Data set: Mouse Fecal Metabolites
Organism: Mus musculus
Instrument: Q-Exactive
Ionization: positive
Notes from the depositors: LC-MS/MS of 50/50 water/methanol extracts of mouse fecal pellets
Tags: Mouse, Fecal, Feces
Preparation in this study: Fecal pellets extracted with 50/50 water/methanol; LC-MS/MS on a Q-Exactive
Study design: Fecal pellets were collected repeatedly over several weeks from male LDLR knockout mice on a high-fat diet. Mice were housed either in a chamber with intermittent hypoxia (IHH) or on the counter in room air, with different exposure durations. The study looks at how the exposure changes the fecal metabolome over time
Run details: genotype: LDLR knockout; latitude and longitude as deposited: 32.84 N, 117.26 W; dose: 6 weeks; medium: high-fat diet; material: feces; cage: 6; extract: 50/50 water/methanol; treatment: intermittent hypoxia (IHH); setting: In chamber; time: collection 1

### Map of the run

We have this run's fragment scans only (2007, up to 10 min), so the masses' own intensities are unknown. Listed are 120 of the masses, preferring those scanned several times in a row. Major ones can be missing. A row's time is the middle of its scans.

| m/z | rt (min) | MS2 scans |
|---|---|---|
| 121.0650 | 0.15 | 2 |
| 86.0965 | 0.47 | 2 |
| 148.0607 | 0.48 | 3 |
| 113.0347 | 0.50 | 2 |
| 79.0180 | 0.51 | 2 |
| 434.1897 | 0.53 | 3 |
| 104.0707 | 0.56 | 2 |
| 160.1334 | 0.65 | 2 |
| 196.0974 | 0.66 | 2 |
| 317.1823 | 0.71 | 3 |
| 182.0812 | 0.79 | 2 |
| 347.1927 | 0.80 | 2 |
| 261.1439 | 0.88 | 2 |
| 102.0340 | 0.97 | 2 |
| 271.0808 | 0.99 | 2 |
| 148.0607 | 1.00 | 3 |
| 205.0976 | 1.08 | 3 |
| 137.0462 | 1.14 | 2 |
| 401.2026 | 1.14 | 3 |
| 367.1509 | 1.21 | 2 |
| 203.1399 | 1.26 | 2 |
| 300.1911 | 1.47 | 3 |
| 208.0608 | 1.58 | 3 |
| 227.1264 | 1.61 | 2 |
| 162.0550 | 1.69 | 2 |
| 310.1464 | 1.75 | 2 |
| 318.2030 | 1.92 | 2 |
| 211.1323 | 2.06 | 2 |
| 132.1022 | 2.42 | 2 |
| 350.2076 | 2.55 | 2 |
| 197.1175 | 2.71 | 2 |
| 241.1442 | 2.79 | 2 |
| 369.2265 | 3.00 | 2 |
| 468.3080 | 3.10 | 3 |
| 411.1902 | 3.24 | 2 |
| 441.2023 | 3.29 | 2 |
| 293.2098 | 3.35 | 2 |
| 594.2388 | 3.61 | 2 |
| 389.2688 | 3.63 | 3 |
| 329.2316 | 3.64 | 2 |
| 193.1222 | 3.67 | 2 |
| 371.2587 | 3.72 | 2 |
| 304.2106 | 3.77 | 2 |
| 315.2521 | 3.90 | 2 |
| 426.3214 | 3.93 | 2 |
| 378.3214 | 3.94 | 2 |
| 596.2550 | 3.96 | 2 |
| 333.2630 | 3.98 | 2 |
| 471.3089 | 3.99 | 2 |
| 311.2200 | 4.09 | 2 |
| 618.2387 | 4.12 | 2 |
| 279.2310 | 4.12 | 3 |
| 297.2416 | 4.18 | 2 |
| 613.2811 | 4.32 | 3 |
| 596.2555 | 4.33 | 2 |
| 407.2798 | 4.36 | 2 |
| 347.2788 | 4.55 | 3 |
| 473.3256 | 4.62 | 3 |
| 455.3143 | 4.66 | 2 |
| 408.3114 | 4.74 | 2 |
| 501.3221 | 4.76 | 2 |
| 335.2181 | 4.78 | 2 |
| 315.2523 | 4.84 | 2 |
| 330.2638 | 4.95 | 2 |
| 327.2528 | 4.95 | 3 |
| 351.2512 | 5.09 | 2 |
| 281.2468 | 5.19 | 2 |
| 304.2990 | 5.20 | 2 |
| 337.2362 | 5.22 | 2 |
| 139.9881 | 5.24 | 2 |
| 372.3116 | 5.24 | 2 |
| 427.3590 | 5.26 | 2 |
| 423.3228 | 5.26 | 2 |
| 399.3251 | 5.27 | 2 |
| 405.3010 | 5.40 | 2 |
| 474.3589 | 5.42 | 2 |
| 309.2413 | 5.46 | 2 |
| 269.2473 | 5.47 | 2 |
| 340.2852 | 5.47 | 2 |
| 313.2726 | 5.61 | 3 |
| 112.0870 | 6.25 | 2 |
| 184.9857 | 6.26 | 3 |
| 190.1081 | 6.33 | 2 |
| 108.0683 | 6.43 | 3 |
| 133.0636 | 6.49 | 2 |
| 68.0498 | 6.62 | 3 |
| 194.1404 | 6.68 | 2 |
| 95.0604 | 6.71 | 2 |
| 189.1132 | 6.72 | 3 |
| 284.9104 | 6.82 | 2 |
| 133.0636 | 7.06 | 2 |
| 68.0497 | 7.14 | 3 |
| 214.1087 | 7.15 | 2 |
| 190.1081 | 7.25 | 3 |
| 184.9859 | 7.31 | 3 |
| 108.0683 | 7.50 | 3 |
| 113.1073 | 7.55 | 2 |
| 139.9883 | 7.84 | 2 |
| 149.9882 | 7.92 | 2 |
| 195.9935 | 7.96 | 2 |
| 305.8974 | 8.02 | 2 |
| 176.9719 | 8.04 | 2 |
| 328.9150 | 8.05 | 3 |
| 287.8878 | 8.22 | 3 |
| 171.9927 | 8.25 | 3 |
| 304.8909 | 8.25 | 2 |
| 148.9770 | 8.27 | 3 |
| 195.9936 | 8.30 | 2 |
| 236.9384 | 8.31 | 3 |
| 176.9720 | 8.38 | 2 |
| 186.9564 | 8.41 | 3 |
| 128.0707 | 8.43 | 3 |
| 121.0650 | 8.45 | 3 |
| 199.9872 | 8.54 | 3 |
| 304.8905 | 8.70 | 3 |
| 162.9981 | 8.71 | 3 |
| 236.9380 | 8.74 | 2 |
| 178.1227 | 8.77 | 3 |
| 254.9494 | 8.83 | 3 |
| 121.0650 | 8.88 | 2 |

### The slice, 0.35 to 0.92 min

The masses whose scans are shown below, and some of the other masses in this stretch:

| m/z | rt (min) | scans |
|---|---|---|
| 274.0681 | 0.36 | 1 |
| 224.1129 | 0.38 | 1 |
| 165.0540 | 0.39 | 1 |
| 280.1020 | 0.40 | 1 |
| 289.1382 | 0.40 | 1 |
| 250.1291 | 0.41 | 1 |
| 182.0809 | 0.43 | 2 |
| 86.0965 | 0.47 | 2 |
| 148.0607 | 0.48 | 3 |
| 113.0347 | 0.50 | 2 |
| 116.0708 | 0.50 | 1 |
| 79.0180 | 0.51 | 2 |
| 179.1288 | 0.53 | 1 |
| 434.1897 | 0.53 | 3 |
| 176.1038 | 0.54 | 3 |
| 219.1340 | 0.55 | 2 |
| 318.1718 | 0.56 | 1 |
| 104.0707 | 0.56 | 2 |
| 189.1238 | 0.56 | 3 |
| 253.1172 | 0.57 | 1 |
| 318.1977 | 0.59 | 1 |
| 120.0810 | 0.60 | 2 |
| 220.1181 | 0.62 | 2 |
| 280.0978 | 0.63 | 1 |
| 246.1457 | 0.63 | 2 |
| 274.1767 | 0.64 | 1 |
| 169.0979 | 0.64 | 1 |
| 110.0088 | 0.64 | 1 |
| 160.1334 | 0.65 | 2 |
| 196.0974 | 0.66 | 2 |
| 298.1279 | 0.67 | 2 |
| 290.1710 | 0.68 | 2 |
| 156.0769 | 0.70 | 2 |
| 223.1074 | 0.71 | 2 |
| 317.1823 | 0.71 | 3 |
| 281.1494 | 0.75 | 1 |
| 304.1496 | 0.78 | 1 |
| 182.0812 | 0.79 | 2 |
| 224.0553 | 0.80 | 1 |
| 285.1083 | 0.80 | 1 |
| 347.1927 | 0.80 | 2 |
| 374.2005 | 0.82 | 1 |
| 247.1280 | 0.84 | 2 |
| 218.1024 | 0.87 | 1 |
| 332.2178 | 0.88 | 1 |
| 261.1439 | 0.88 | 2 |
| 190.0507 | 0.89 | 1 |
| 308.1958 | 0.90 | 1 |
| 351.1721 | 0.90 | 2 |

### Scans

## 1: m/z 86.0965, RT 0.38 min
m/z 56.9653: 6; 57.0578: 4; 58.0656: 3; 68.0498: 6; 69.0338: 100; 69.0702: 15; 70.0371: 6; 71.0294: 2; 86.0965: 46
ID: The ion is C5H12N+. This scan alone may not settle the call. Some main peaks are unassigned, so the spectrum may be mixed.

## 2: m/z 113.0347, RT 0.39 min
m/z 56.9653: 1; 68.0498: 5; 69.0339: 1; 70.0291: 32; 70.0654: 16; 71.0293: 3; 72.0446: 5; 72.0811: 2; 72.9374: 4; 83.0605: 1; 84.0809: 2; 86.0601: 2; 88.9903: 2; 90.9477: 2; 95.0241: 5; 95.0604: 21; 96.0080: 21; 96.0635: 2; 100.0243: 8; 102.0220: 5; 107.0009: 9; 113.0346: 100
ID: C4H5N2O2+; most likely C4H4N2O2 as [M+H]+. No structure assigned.

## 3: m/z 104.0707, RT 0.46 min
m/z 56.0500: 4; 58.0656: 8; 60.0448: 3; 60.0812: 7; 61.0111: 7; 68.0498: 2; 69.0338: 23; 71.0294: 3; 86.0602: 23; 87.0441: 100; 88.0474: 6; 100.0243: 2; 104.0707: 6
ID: Neutral formula C4H9NO2 ([M+H]+); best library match gamma-Aminobutyric acid, SMILES NCCCC(=O)O. The isomer 3-aminoisobutanoic acid (CC(CN)C(=O)O) fits about as well.
Annotated peaks:
- 60.0812: C3H10N+
- 68.0498: C4H6N+
- 69.0338: C4H5O+
- 86.0602: C4H8NO+
- 87.0441: C4H7O2+
- 104.0707: C4H10NO2+ precursor

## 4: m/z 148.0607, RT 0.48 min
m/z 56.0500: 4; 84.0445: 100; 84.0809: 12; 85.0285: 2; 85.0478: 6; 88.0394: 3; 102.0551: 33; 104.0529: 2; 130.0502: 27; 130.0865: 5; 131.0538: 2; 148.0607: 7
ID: Putatively glutamic acid (C5H9NO4, [M+H]+): NC(CCC(=O)O)C(=O)O.
Annotated peaks:
- 56.0500: C3H6N+
- 84.0445: C4H6NO+
- 85.0285: C4H5O2+
- 102.0551: C4H8NO2+
- 130.0502: C5H8NO3+
- 148.0607: C5H10NO4+ precursor

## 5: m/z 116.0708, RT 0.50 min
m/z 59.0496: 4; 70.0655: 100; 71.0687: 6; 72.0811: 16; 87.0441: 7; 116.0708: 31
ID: The ion is C5H10NO2+. Class: Carboxylic acids and derivatives. Possibly formed in the source.
Annotated peaks:
- 59.0496: C3H7O+
- 70.0655: C4H8N+
- 72.0811: C4H10N+
- 87.0441: C4H7O2+
- 116.0708: C5H10NO2+ precursor

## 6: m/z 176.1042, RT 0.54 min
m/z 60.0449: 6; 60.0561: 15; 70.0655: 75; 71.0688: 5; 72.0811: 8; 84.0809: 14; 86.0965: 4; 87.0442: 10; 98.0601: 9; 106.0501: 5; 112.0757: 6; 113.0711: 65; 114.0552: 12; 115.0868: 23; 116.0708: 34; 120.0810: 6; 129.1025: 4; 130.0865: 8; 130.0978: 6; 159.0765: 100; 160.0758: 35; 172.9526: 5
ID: C6H13N3O3, [M+H]+: Citrulline or an isomer (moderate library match). NC(=O)NCCCC(N)C(=O)O.
Annotated peaks:
- 70.0655: C4H8N+
- 113.0711: C5H9N2O+
- 114.0552: C5H8NO2+
- 115.0868: C5H11N2O+
- 116.0708: C5H10NO2+
- 130.0978: C5H12N3O+
- 159.0765: C6H11N2O3+

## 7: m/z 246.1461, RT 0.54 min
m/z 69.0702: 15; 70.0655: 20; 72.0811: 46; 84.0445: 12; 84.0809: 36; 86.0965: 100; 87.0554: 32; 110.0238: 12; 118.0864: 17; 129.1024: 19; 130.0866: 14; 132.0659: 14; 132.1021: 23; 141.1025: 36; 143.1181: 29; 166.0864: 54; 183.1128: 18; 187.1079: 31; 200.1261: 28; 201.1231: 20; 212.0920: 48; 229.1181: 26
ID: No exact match. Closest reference: aspartylleucine, CC(C)CC(NC(=O)C(N)CC(=O)O)C(=O)O ([M+H]+ 247.1288), shifted by -0.9840 (+HN -O). So [M+H]+ of C10H19N3O4. Treat the relationship as a lead only.
Annotated peaks:
- 69.0702: C5H9+
- 70.0655: C4H8N+
- 72.0811: C4H10N+
- 84.0445: C4H6NO+
- 84.0809: C5H10N+
- 86.0965: C5H12N+
- 87.0554: C3H7N2O+
- 110.0238: C5H4NO2+
- 129.1024: C6H13N2O+
- 132.1021: C6H14NO2+
- 141.1025: C7H13N2O+
- 143.1181: C7H15N2O+
- 166.0864: C9H12NO2+
- 183.1128: C9H15N2O2+
- 187.1079: C8H15N2O3+
- 201.1231: C9H17N2O3+
- 229.1181: C10H17N2O4+

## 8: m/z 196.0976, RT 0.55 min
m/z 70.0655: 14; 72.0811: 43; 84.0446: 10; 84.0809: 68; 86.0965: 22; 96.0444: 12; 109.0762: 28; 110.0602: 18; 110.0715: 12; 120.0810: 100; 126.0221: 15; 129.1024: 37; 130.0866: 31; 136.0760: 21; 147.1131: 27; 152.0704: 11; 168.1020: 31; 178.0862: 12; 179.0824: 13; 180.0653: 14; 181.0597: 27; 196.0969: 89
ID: The ion is C10H14NO3+.
Annotated peaks:
- 70.0655: C4H8N+
- 72.0811: C4H10N+
- 84.0446: C4H6NO+
- 84.0809: C5H10N+
- 96.0444: C5H6NO+
- 110.0602: C6H8NO+
- 120.0810: C8H10N+
- 130.0866: C6H12NO2+
- 136.0760: C8H10NO+
- 152.0704: C8H10NO2+
- 168.1020: C9H14NO2+
- 178.0862: C10H12NO2+
- 180.0653: C9H10NO3+
- 196.0969: C10H14NO3+ precursor

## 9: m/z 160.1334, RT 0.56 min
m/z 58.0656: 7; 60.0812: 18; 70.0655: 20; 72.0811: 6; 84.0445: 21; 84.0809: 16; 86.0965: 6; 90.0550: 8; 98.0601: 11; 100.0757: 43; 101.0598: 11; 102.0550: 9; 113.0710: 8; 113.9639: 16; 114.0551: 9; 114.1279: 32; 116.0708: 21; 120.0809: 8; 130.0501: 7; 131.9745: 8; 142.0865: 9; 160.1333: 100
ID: The ion is C8H18NO2+.
Annotated peaks:
- 58.0656: C3H8N+
- 60.0812: C3H10N+
- 70.0655: C4H8N+
- 72.0811: C4H10N+
- 84.0445: C4H6NO+
- 84.0809: C5H10N+
- 86.0965: C5H12N+
- 90.0550: C3H8NO2+
- 98.0601: C5H8NO+
- 100.0757: C5H10NO+
- 101.0598: C5H9O2+
- 102.0550: C4H8NO2+
- 114.1279: C7H16N+
- 116.0708: C5H10NO2+
- 160.1333: C8H18NO2+ precursor

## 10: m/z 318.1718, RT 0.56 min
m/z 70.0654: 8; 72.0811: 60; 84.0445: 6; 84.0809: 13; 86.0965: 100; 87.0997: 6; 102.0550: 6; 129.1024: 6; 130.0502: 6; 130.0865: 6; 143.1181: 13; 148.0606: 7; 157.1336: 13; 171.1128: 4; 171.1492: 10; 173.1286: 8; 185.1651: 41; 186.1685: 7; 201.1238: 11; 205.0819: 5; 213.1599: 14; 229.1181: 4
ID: Small ions: 130.0502 C5H8NO3+, 102.0550 C4H8NO2+, 86.0965 C5H12N+, 84.0809 C5H10N+, 84.0445 C4H6NO+, 72.0811 C4H10N+, 70.0654 C4H8N+.

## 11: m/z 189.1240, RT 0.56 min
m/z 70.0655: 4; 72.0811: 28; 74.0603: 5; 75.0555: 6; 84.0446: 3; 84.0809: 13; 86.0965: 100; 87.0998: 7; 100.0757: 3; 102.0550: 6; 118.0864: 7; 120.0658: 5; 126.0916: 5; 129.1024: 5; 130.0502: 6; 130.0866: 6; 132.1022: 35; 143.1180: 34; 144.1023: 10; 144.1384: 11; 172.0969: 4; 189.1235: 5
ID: C8H17N2O3+; most likely C8H16N2O3 as [M+H]+. No structure assigned.
Annotated peaks:
- 72.0811: C4H10N+
- 74.0603: C3H8NO+
- 75.0555: C2H7N2O+
- 84.0809: C5H10N+
- 86.0965: C5H12N+
- 102.0550: C4H8NO2+
- 118.0864: C5H12NO2+
- 120.0658: C4H10NO3+
- 126.0916: C7H12NO+
- 129.1024: C6H13N2O+
- 130.0502: C5H8NO3+
- 130.0866: C6H12NO2+
- 132.1022: C6H14NO2+
- 143.1180: C7H15N2O+
- 144.1023: C7H14NO2+
- 189.1235: C8H17N2O3+ precursor
Ranked candidates for C8H16N2O3 [M+H]+:
- Gly-Ile, CCC(C)C(NC(=O)CN)C(=O)O 0.14
- Gly-Leu, CC(C)CC(NC(=O)CN)C(=O)O 0.07
- not listed 0.79

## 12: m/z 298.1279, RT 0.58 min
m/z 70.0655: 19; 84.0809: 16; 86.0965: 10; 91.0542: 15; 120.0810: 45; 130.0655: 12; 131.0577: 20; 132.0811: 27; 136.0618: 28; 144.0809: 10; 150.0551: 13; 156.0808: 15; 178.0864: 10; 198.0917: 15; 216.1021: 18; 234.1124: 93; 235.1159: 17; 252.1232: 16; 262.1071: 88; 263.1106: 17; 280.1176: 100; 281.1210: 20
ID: C14H20NO6+; most likely C14H19NO6 as [M+H]+. No structure assigned. Class: Carboxylic acids and derivatives.
Annotated peaks:
- 70.0655: C4H8N+
- 84.0809: C5H10N+
- 86.0965: C5H12N+
- 91.0542: C7H7+
- 120.0810: C8H10N+
- 130.0655: C9H8N+
- 132.0811: C9H10N+
- 136.0618: C4H10NO4+
- 144.0809: C10H10N+
- 150.0551: C8H8NO2+
- 156.0808: C11H10N+
- 178.0864: C10H12NO2+
- 198.0917: C13H12NO+
- 216.1021: C13H14NO2+
- 234.1124: C13H16NO3+
- 252.1232: C13H18NO4+
- 262.1071: C14H16NO4+
- 280.1176: C14H18NO5+
Ranked candidates for C14H19NO6 [M+H]+:
- O=C(O)C(Cc1ccccc1)NCC1(O)OCC(O)C1O 0.24
- O=C(O)C(Cc1ccccc1)NCC(=O)C(O)C(O)CO 0.19
- not listed 0.57

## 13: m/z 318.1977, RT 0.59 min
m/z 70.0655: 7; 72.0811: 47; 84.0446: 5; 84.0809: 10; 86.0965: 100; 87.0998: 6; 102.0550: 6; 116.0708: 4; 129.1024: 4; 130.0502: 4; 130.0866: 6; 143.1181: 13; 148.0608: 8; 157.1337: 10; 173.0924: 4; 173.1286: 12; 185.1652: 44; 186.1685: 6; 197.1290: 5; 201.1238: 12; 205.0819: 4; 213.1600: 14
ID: Small ions: 102.0550 C4H8NO2+, 86.0965 C5H12N+, 84.0809 C5H10N+, 84.0446 C4H6NO+, 72.0811 C4H10N+, 70.0655 C4H8N+.

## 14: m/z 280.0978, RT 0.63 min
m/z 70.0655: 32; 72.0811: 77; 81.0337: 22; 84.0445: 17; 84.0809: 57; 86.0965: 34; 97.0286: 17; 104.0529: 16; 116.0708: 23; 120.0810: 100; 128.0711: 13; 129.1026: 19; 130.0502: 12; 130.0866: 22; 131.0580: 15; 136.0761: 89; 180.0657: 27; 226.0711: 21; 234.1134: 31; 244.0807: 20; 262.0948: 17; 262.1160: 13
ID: Small ions: 130.0502 C5H8NO3+, 116.0708 C5H10NO2+, 86.0965 C5H12N+, 84.0809 C5H10N+, 84.0445 C4H6NO+, 72.0811 C4H10N+, 70.0655 C4H8N+. Formula candidates: C17H14NO3+, score 0.21; C14H18NO3S+, score 0.14.

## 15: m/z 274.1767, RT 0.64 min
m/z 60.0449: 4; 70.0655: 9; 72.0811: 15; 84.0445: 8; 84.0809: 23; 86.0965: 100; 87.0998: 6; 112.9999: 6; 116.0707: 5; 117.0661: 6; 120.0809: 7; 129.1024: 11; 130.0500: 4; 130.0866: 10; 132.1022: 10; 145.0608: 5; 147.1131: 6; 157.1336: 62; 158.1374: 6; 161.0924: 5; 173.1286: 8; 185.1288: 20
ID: C12H24N3O4+; most likely C12H23N3O4 as [M+H]+. No structure assigned.
Annotated peaks:
- 60.0449: C2H6NO+
- 70.0655: C4H8N+
- 72.0811: C4H10N+
- 84.0445: C4H6NO+
- 84.0809: C5H10N+
- 86.0965: C5H12N+
- 116.0707: C5H10NO2+
- 117.0661: C4H9N2O2+
- 120.0809: C8H10N+
- 129.1024: C6H13N2O+
- 130.0866: C6H12NO2+
- 132.1022: C6H14NO2+
- 145.0608: C5H9N2O3+
- 147.1131: C6H15N2O2+
- 157.1336: C8H17N2O+
- 161.0924: C6H13N2O3+
- 173.1286: C8H17N2O2+
- 185.1288: C9H17N2O2+
Ranked candidates for C12H23N3O4 [M+H]+:
- Ile-Ala-Ala, CCC(C)C(N)C(=O)NC(C)C(=O)NC(C)C(=O)O 0.15
- Leu-Ala-Ala, CC(C)CC(N)C(=O)NC(C)C(=O)NC(C)C(=O)O 0.11
- not listed 0.74

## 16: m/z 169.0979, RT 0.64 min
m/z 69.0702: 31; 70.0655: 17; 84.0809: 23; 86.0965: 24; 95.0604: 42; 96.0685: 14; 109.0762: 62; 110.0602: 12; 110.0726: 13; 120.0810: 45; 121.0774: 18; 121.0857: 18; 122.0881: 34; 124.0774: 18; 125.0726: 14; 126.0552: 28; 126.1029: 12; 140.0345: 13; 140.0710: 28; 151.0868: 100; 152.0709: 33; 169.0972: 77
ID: C8H13N2O2+; most likely C8H12N2O2 as [M+H]+. No structure assigned.
Annotated peaks:
- 69.0702: C5H9+
- 70.0655: C4H8N+
- 84.0809: C5H10N+
- 86.0965: C5H12N+
- 95.0604: C5H7N2+
- 109.0762: C6H9N2+
- 110.0602: C6H8NO+
- 121.0774: C7H9N2+
- 126.0552: C6H8NO2+
- 140.0710: C7H10NO2+
- 151.0868: C8H11N2O+
- 152.0709: C8H10NO2+
- 169.0972: C8H13N2O2+ precursor

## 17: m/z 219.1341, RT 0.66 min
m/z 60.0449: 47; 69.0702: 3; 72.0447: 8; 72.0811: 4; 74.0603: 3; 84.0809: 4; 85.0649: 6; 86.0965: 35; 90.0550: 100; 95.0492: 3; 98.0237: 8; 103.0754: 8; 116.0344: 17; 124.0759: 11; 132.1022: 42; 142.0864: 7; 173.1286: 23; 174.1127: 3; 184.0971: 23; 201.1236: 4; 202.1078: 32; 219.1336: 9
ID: C9H19N2O4+; most likely C9H18N2O4 as [M+H]+. No structure assigned.
Annotated peaks:
- 60.0449: C2H6NO+
- 72.0447: C3H6NO+
- 72.0811: C4H10N+
- 85.0649: C5H9O+
- 86.0965: C5H12N+
- 90.0550: C3H8NO2+
- 98.0237: C4H4NO2+
- 103.0754: C5H11O2+
- 116.0344: C4H6NO3+
- 124.0759: C7H10NO+
- 132.1022: C6H14NO2+
- 142.0864: C7H12NO2+
- 173.1286: C8H17N2O2+
- 184.0971: C9H14NO3+
- 202.1078: C9H16NO4+
- 219.1336: C9H19N2O4+ precursor
Ranked candidates for C9H18N2O4 [M+H]+:
- Pantothenamide, CC(C)(CO)C(O)C(=O)NCCC(N)=O 0.47
- CC(C)(CN)C(O)C(=O)NCCC(=O)O 0.04
- not listed 0.49

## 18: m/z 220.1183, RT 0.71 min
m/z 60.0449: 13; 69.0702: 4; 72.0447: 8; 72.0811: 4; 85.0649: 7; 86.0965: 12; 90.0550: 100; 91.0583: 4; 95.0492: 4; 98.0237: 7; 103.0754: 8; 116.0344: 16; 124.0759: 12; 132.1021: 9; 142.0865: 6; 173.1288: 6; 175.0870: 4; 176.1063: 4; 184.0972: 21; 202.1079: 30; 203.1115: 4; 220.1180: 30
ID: C9H17NO5, seen as [M+H]+. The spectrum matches pantothenic acid, CC(C)(CO)C(O)C(=O)NCCC(=O)O (MSI level 2).
Annotated peaks:
- 69.0702: C5H9+
- 72.0447: C3H6NO+
- 85.0649: C5H9O+
- 86.0965: C5H12N+
- 90.0550: C3H8NO2+
- 95.0492: C6H7O+
- 98.0237: C4H4NO2+
- 103.0754: C5H11O2+
- 116.0344: C4H6NO3+
- 124.0759: C7H10NO+
- 142.0865: C7H12NO2+
- 184.0972: C9H14NO3+
- 202.1079: C9H16NO4+
- 220.1180: C9H18NO5+ precursor

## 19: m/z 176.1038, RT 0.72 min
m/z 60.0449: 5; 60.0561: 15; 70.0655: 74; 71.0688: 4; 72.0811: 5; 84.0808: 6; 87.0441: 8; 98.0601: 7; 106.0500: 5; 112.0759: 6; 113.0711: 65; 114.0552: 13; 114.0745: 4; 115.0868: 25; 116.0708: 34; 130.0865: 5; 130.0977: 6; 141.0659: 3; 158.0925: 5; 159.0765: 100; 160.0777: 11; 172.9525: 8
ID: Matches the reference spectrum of Citrulline. Formula C6H13N3O3, ion [M+H]+, structure C(CNC(N)=O)CC(N)C(=O)O.
Annotated peaks:
- 70.0655: C4H8N+
- 113.0711: C5H9N2O+
- 114.0552: C5H8NO2+
- 115.0868: C5H11N2O+
- 116.0708: C5H10NO2+
- 130.0977: C5H12N3O+
- 141.0659: C6H9N2O2+
- 159.0765: C6H11N2O3+

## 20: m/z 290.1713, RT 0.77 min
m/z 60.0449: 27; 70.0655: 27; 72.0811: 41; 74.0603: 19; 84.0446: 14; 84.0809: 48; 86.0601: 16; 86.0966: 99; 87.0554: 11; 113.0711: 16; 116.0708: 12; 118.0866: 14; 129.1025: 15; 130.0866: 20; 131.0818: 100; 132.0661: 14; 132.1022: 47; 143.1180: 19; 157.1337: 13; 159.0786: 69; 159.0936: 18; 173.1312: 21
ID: C12H24N3O5+; most likely C12H23N3O5 as [M+H]+. No structure assigned.
Annotated peaks:
- 60.0449: C2H6NO+
- 70.0655: C4H8N+
- 72.0811: C4H10N+
- 74.0603: C3H8NO+
- 84.0446: C4H6NO+
- 84.0809: C5H10N+
- 86.0601: C4H8NO+
- 86.0966: C5H12N+
- 87.0554: C3H7N2O+
- 113.0711: C5H9N2O+
- 116.0708: C5H10NO2+
- 118.0866: C5H12NO2+
- 129.1025: C6H13N2O+
- 130.0866: C6H12NO2+
- 131.0818: C5H11N2O2+
- 132.0661: C5H10NO3+
- 132.1022: C6H14NO2+
- 143.1180: C7H15N2O+
- 157.1337: C8H17N2O+
Ranked candidates for C12H23N3O5 [M+H]+:
- Gly-Thr-Leu, CC(C)CC(NC(=O)C(NC(=O)CN)C(C)O)C(=O)O 0.14
- Gly-Thr-Ile, CCC(C)C(NC(=O)C(NC(=O)CN)C(C)O)C(=O)O 0.03
- not listed 0.83

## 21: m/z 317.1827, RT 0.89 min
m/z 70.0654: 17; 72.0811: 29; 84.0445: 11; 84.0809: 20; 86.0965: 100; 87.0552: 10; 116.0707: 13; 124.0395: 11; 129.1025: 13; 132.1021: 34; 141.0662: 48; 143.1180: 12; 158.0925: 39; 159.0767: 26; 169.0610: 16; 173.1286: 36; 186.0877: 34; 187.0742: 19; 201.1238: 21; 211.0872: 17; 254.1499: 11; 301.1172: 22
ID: C13H25N4O5+; most likely C13H24N4O5 as [M+H]+. No structure assigned.
Annotated peaks:
- 70.0654: C4H8N+
- 72.0811: C4H10N+
- 84.0445: C4H6NO+
- 84.0809: C5H10N+
- 86.0965: C5H12N+
- 87.0552: C3H7N2O+
- 116.0707: C5H10NO2+
- 124.0395: C6H6NO2+
- 129.1025: C6H13N2O+
- 132.1021: C6H14NO2+
- 141.0662: C6H9N2O2+
- 143.1180: C7H15N2O+
- 158.0925: C6H12N3O2+
- 159.0767: C6H11N2O3+
- 169.0610: C7H9N2O3+
- 173.1286: C8H17N2O2+
- 186.0877: C7H12N3O3+
- 201.1238: C9H17N2O3+
- 254.1499: C12H20N3O3+
Ranked candidates for C13H24N4O5 [M+H]+:
- Asn-Ala-Ile, CCC(C)C(NC(=O)C(C)NC(=O)C(N)CC(N)=O)C(=O)O 0.11
- Asn-Ala-Leu, CC(C)CC(NC(=O)C(C)NC(=O)C(N)CC(N)=O)C(=O)O 0.11
- not listed 0.78

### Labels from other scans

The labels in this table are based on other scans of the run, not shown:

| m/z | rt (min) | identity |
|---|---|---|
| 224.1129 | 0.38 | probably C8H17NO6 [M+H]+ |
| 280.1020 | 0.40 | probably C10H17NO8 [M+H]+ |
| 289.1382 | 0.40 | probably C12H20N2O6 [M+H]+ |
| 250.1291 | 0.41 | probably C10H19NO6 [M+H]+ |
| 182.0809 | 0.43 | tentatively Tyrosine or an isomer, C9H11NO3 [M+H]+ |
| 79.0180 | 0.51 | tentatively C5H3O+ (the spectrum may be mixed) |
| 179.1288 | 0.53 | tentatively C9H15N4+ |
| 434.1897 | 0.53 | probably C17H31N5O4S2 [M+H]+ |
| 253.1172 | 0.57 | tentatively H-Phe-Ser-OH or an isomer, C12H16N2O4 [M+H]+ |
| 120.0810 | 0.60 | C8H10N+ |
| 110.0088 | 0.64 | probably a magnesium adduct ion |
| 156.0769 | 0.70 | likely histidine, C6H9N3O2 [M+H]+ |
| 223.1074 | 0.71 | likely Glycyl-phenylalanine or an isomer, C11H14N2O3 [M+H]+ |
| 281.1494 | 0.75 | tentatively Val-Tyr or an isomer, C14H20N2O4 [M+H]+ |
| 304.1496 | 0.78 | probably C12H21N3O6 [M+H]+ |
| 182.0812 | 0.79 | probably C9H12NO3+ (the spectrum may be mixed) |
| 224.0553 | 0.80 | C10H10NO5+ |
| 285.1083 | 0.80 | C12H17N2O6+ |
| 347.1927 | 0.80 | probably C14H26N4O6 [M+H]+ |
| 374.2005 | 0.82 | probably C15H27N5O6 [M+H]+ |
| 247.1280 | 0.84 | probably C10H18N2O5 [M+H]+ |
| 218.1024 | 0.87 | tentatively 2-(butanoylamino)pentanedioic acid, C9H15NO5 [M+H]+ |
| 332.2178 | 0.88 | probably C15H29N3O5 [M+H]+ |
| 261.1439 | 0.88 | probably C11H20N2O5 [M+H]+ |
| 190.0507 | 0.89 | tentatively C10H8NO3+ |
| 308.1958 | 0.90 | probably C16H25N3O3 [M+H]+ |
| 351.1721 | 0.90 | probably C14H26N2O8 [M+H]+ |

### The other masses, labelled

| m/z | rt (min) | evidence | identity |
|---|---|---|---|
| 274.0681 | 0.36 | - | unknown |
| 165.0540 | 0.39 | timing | probably [M+H-NH3]+ of the molecule that gives 182.0809 (tentatively Tyrosine or an isomer) |
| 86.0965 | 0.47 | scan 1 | probably C5H12N+ (the spectrum may be mixed) |
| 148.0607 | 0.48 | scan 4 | putatively glutamic acid, C5H9NO4 [M+H]+ |
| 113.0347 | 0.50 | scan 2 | probably C4H4N2O2 [M+H]+ |
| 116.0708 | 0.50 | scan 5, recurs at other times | C5H10NO2+ (perhaps background, or a peak's tail) |
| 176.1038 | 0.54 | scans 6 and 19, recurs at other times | putatively Citrulline, C6H13N3O3 [M+H]+ (perhaps background, or a peak's tail) |
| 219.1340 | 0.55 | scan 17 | probably C9H18N2O4 [M+H]+ |
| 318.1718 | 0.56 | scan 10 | unknown |
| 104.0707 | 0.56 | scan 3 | putatively gamma-Aminobutyric acid or an isomer, C4H9NO2 [M+H]+ |
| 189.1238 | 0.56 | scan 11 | probably C8H16N2O3 [M+H]+ |
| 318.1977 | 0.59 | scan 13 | unknown |
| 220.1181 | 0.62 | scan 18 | putatively pantothenic acid, C9H17NO5 [M+H]+ |
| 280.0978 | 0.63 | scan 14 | unknown |
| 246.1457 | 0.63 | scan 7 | probably C10H19N3O4 [M+H]+ |
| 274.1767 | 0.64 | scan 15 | probably C12H23N3O4 [M+H]+ |
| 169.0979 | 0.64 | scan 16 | probably C8H12N2O2 [M+H]+ |
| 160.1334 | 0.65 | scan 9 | C8H18NO2+ |
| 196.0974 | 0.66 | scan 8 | C10H14NO3+ |
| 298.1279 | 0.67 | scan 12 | probably C14H19NO6 [M+H]+ |
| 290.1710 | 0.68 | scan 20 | probably C12H23N3O5 [M+H]+ |
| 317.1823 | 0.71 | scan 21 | probably C13H24N4O5 [M+H]+ |

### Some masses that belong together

- At 0.43 min, 2 masses probably come from one molecule, tentatively Tyrosine or an isomer (C9H11NO3): 182.0809 [M+H]+ and 165.0540 [M+H-NH3]+.